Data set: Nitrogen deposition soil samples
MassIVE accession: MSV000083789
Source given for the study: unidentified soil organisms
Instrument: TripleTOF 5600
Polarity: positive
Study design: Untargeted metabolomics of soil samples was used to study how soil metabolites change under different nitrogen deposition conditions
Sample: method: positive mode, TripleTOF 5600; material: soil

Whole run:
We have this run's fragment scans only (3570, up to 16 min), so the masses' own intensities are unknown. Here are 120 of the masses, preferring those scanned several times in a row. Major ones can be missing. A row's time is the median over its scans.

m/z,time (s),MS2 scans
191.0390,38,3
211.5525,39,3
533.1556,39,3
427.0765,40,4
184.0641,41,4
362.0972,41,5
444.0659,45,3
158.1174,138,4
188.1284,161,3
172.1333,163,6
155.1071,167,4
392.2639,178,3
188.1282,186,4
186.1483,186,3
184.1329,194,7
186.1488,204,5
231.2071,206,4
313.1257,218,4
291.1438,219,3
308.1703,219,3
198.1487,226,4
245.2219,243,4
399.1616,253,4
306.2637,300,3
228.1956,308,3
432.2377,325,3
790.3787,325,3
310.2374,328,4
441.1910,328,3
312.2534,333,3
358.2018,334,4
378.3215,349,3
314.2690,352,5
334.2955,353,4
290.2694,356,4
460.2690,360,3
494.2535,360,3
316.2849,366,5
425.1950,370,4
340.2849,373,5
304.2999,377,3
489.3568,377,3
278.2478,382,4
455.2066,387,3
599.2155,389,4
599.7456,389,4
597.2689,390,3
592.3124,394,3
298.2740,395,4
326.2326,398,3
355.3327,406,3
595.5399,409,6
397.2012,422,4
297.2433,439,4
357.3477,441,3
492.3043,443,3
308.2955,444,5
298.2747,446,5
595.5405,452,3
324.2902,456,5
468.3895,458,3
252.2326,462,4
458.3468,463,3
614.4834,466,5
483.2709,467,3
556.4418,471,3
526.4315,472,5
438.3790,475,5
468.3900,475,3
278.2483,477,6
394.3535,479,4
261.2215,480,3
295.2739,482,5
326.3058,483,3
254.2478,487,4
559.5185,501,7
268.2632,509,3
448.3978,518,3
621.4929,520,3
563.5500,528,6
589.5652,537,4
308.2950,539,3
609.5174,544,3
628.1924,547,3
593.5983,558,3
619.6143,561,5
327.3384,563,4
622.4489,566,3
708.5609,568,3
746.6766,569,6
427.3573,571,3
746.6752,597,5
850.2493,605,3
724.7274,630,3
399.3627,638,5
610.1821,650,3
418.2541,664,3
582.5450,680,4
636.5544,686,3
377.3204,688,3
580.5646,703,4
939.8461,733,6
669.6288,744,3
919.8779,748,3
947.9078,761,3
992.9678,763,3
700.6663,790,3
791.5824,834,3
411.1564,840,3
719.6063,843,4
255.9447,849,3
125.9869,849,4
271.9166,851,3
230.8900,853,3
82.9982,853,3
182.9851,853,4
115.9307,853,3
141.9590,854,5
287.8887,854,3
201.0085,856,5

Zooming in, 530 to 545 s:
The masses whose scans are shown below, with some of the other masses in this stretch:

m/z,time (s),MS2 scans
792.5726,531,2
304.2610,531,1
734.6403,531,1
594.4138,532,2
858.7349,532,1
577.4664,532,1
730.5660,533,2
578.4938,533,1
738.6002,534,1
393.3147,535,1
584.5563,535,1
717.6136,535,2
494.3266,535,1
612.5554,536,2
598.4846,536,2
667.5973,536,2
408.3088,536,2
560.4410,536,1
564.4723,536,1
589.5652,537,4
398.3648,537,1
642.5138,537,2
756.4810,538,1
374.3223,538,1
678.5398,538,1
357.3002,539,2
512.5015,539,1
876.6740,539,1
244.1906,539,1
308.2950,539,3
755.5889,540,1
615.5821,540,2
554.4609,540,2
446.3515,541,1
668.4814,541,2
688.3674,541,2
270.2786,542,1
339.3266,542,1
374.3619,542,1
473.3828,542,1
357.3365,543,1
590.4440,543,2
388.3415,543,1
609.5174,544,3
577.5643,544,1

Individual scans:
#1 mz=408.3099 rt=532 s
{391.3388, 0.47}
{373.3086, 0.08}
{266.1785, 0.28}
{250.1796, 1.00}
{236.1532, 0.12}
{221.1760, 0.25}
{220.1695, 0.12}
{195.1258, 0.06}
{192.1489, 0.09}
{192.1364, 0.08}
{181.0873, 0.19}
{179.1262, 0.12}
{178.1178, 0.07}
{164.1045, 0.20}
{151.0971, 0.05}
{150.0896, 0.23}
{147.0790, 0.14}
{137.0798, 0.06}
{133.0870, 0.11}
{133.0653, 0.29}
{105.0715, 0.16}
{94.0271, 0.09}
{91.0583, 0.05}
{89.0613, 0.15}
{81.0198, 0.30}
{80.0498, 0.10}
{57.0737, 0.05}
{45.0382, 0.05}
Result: Tentative composition C22H43NNaO4+. This ion alone may not settle the call.

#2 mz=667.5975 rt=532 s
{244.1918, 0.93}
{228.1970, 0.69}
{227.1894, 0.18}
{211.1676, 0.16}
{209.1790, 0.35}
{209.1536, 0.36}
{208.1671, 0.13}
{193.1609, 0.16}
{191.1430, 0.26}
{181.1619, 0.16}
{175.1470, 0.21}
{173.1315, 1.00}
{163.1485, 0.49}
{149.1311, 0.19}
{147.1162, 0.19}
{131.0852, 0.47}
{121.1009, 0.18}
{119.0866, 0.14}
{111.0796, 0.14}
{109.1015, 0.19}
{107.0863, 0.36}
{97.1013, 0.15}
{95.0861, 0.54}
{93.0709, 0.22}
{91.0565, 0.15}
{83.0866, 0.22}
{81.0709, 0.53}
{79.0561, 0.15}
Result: Candidate ion formulas, none certain: C40H79N2O5+, score 0.44. Fragments with one fitting formula: 163.1485 C12H19+, 107.0863 C8H11+, 95.0861 C7H11+, 83.0866 C6H11+, 81.0709 C6H9+.

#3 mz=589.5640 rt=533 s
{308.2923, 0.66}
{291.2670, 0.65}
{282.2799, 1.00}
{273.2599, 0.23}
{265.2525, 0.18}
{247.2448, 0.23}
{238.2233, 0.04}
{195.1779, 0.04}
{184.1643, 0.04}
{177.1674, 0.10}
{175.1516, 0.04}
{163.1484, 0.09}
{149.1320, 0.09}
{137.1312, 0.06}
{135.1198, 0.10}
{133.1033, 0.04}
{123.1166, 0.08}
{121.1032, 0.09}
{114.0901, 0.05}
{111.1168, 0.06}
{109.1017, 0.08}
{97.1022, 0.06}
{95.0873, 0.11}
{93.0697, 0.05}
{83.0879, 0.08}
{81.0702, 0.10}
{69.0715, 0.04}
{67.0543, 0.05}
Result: Tentative composition C38H73N2O2+.

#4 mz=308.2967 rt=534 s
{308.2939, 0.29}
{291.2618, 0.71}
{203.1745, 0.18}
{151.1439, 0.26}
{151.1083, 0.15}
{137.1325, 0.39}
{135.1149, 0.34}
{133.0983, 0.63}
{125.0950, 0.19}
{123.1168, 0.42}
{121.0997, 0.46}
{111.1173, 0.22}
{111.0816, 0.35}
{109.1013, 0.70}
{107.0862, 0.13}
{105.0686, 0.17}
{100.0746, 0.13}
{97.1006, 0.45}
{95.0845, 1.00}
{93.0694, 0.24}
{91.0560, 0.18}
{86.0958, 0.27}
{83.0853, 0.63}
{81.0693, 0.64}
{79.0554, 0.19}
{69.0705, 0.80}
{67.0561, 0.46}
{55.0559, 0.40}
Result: Ion C20H38NO+, likely [M+H]+ of C20H37NO; structure open.

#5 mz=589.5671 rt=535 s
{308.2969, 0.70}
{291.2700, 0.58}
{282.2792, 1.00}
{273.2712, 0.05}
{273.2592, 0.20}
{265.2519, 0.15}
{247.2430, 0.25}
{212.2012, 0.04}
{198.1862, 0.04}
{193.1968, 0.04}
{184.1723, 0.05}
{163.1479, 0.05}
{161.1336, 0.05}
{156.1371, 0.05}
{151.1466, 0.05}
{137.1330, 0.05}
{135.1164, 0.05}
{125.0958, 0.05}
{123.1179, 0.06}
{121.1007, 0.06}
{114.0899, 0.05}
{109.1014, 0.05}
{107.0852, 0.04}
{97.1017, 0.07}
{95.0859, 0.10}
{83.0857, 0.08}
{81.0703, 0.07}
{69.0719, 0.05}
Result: Tentative composition C38H73N2O2+.

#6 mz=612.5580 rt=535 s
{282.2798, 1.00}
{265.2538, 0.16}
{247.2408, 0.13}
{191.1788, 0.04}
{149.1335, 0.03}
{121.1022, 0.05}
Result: Tentative composition C37H74NO5+. This scan alone may not settle the call.

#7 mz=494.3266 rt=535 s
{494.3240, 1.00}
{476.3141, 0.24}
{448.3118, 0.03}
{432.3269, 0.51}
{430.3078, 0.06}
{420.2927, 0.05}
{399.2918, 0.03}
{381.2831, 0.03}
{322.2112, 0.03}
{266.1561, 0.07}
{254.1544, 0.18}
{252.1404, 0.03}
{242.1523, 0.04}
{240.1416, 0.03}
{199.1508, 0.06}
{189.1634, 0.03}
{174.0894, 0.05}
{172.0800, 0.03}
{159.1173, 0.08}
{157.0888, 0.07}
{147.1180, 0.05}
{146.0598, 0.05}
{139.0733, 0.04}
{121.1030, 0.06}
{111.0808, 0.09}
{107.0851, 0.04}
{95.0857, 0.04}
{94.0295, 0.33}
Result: Precursor loses H2O to 476.3141, CH2O2 + H2O to 430.3078. Fragments with one fitting formula: 159.1173 C12H15+, 147.1180 C11H15+, 95.0857 C7H11+.

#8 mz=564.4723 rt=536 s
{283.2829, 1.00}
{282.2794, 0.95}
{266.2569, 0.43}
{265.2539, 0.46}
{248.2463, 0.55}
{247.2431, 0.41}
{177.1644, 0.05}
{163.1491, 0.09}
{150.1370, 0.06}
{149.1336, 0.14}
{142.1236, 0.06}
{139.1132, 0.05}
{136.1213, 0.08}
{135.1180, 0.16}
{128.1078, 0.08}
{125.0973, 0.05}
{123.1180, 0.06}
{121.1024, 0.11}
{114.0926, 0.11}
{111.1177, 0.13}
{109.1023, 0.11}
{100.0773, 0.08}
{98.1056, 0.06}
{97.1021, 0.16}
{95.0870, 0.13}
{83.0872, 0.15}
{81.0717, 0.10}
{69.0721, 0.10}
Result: Fragments with one fitting formula: 149.1336 C11H17+, 135.1180 C10H15+, 111.1177 C8H15+, 97.1021 C7H13+, 95.0870 C7H11+.

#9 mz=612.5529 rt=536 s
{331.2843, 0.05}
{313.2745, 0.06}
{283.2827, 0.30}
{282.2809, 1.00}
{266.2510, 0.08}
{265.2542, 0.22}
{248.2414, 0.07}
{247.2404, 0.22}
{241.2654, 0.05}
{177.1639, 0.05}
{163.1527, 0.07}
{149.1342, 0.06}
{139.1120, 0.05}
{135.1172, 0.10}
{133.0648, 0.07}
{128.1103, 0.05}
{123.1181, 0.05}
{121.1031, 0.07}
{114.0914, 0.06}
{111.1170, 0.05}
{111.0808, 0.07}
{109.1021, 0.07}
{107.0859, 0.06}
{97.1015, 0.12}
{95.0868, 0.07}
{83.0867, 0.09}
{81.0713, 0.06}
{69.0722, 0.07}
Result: Tentative composition C37H74NO5+. Likely class: Glycerolipids.

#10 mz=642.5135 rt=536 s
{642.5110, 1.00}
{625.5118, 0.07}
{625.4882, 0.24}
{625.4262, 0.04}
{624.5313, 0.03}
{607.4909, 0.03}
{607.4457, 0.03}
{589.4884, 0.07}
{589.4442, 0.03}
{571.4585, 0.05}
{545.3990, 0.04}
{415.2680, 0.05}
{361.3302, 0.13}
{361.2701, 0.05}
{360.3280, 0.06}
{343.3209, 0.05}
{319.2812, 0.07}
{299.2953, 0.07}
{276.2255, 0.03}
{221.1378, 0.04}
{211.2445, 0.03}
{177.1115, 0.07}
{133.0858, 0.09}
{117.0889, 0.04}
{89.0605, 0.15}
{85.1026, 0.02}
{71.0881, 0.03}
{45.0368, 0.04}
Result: Tentative composition C33H72NO10+.

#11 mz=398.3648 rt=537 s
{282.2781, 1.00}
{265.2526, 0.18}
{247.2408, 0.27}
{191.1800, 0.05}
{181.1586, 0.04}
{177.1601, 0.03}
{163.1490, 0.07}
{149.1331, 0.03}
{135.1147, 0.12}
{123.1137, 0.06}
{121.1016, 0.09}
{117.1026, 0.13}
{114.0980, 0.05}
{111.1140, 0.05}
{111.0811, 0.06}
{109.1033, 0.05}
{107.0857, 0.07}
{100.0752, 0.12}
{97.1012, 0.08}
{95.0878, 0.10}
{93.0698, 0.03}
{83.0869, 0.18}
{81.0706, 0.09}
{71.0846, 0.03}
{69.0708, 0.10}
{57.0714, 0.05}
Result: Candidate ion formulas, none certain: C24H48NO3+, score 0.55. Top candidate: [M+H]+ of C24H47NO3. Fragments with one fitting formula: 121.1016 C9H13+, 83.0869 C6H11+, 81.0706 C6H9+, 69.0708 C5H9+.

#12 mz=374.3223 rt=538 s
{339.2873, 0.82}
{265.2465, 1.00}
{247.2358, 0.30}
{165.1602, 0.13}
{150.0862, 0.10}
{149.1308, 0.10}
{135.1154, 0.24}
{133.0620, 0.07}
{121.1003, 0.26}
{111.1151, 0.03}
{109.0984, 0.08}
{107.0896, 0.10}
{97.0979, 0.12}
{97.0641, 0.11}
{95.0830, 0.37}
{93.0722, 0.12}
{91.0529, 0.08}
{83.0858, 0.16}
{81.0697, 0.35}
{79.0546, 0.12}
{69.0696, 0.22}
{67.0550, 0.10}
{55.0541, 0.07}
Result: Precursor loses H2O + NH3 to 339.2873. Fragments with one fitting formula: 83.0858 C6H11+, 79.0546 C6H7+, 69.0696 C5H9+, 67.0550 C5H7+, 55.0541 C4H7+.

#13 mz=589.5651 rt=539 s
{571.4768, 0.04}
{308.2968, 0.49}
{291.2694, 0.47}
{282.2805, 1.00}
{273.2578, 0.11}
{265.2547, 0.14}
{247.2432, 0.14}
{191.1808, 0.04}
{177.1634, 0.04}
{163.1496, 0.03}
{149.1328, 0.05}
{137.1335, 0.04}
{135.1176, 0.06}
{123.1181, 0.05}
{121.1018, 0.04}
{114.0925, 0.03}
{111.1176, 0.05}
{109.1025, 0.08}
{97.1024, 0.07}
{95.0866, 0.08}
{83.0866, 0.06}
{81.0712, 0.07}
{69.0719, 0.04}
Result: Ion C38H73N2O2+, likely [M+H]+ of C38H72N2O2; structure open.

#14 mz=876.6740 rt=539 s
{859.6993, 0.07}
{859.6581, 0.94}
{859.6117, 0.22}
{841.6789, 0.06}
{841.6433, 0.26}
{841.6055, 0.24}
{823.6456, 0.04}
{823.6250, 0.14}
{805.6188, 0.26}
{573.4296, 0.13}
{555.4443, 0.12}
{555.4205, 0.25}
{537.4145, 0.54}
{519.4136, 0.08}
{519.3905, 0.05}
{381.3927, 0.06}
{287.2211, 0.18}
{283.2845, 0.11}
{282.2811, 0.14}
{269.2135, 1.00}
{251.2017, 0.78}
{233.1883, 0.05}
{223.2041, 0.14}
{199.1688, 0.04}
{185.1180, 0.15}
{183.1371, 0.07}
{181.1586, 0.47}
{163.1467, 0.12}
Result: Tentative composition C48H94NO12+.

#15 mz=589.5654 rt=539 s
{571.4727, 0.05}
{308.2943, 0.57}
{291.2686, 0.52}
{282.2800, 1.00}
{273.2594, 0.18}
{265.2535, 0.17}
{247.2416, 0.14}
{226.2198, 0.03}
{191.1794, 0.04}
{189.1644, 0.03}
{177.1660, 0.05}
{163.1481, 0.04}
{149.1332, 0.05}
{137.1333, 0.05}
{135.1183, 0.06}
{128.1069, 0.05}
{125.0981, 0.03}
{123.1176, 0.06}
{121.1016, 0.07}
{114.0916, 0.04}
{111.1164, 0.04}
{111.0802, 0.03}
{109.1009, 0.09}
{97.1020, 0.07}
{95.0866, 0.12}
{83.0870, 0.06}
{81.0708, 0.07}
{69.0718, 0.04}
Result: Ion C38H73N2O2+, likely [M+H]+ of C38H72N2O2; structure open.

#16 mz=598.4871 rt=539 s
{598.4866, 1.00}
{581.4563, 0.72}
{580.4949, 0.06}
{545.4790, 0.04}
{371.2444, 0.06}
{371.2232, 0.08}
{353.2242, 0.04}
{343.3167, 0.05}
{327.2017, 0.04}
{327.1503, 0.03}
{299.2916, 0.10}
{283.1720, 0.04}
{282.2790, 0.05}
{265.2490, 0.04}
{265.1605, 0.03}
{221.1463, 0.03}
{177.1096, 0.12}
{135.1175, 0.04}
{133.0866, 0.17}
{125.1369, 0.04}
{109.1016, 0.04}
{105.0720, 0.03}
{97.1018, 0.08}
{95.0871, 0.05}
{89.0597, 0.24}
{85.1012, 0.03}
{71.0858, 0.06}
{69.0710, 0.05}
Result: The ion is C31H68NO9+. This scan alone may not settle the call.

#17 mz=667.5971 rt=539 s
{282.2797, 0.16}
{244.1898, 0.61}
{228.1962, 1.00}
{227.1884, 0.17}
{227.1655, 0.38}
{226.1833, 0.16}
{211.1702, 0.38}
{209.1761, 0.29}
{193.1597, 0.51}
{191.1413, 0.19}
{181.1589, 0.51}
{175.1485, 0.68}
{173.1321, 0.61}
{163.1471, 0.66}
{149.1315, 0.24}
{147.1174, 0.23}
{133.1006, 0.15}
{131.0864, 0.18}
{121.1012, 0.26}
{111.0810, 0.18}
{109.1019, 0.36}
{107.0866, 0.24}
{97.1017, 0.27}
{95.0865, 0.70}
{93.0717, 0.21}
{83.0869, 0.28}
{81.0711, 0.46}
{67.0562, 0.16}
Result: Candidate ion formulas, none certain: C40H79N2O5+, score 0.39. Fragments with one fitting formula: 109.1019 C8H13+, 97.1017 C7H13+, 95.0865 C7H11+, 83.0869 C6H11+, 81.0711 C6H9+.

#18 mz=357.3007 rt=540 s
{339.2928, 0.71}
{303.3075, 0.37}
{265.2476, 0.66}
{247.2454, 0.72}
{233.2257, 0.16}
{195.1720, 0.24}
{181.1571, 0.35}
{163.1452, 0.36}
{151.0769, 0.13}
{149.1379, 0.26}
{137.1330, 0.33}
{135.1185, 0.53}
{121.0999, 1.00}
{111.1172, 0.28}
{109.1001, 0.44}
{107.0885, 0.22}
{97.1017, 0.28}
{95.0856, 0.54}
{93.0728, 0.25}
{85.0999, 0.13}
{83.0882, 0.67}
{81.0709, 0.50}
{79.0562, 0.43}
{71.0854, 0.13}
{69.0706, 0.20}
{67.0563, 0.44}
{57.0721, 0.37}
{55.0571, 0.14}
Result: The ion is C21H41O4+. This scan alone may not settle the call.

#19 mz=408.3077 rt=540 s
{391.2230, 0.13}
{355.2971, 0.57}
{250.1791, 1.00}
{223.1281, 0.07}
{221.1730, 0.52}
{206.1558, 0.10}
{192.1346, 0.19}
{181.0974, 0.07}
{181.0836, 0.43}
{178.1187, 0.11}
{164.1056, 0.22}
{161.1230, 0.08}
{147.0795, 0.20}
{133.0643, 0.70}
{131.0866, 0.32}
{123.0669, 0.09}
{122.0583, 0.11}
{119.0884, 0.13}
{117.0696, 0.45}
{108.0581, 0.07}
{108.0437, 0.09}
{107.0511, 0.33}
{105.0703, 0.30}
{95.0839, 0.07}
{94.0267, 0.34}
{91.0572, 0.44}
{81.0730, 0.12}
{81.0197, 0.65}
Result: Tentative composition C24H42NO4+. The call may need more than this one scan.

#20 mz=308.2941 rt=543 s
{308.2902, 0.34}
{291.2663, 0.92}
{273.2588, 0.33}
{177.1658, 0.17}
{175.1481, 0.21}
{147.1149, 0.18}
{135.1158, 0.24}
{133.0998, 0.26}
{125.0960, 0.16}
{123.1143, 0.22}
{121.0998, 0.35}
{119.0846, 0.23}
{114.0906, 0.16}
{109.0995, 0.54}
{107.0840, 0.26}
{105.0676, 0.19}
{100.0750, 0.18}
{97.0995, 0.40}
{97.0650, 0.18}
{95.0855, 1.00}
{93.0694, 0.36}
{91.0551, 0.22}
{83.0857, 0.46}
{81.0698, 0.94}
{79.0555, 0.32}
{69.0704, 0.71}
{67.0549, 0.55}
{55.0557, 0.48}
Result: Ion C20H38NO+, likely [M+H]+ of C20H37NO; structure open.

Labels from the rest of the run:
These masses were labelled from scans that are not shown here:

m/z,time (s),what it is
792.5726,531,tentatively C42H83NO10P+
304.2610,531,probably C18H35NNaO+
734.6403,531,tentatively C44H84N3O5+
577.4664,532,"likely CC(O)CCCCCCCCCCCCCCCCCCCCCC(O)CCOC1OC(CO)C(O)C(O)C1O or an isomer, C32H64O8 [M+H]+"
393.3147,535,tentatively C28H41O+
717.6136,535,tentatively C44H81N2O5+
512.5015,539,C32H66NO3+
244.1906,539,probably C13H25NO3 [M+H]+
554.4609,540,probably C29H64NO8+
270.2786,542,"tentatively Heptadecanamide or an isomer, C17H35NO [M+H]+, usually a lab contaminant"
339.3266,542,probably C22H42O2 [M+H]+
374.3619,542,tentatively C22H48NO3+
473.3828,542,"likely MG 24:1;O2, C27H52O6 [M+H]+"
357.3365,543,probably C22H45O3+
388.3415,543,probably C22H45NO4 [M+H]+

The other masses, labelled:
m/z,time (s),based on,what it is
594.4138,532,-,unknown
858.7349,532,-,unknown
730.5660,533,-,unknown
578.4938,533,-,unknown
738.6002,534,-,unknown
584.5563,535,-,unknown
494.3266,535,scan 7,unknown
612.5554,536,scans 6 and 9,tentatively C37H74NO5+
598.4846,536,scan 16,probably C31H68NO9+
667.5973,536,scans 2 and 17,unknown
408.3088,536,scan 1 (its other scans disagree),tentatively C22H43NNaO4+
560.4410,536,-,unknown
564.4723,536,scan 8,unknown
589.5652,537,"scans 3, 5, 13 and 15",probably C38H72N2O2 [M+H]+
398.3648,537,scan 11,unknown
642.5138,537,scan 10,tentatively C33H72NO10+
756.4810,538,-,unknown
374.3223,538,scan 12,unknown
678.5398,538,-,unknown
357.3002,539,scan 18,probably C21H41O4+
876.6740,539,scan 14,tentatively C48H94NO12+
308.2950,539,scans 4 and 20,probably C20H37NO [M+H]+
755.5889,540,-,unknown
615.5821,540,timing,probably [2M+H]+ of the molecule that gives 308.2950 (C20H37NO)
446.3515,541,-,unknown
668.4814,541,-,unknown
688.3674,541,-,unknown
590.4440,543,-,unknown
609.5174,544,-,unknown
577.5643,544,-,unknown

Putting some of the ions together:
- At 539 s, 2 masses probably come from one molecule, C20H37NO: 308.2950 [M+H]+ and 615.5821 [2M+H]+.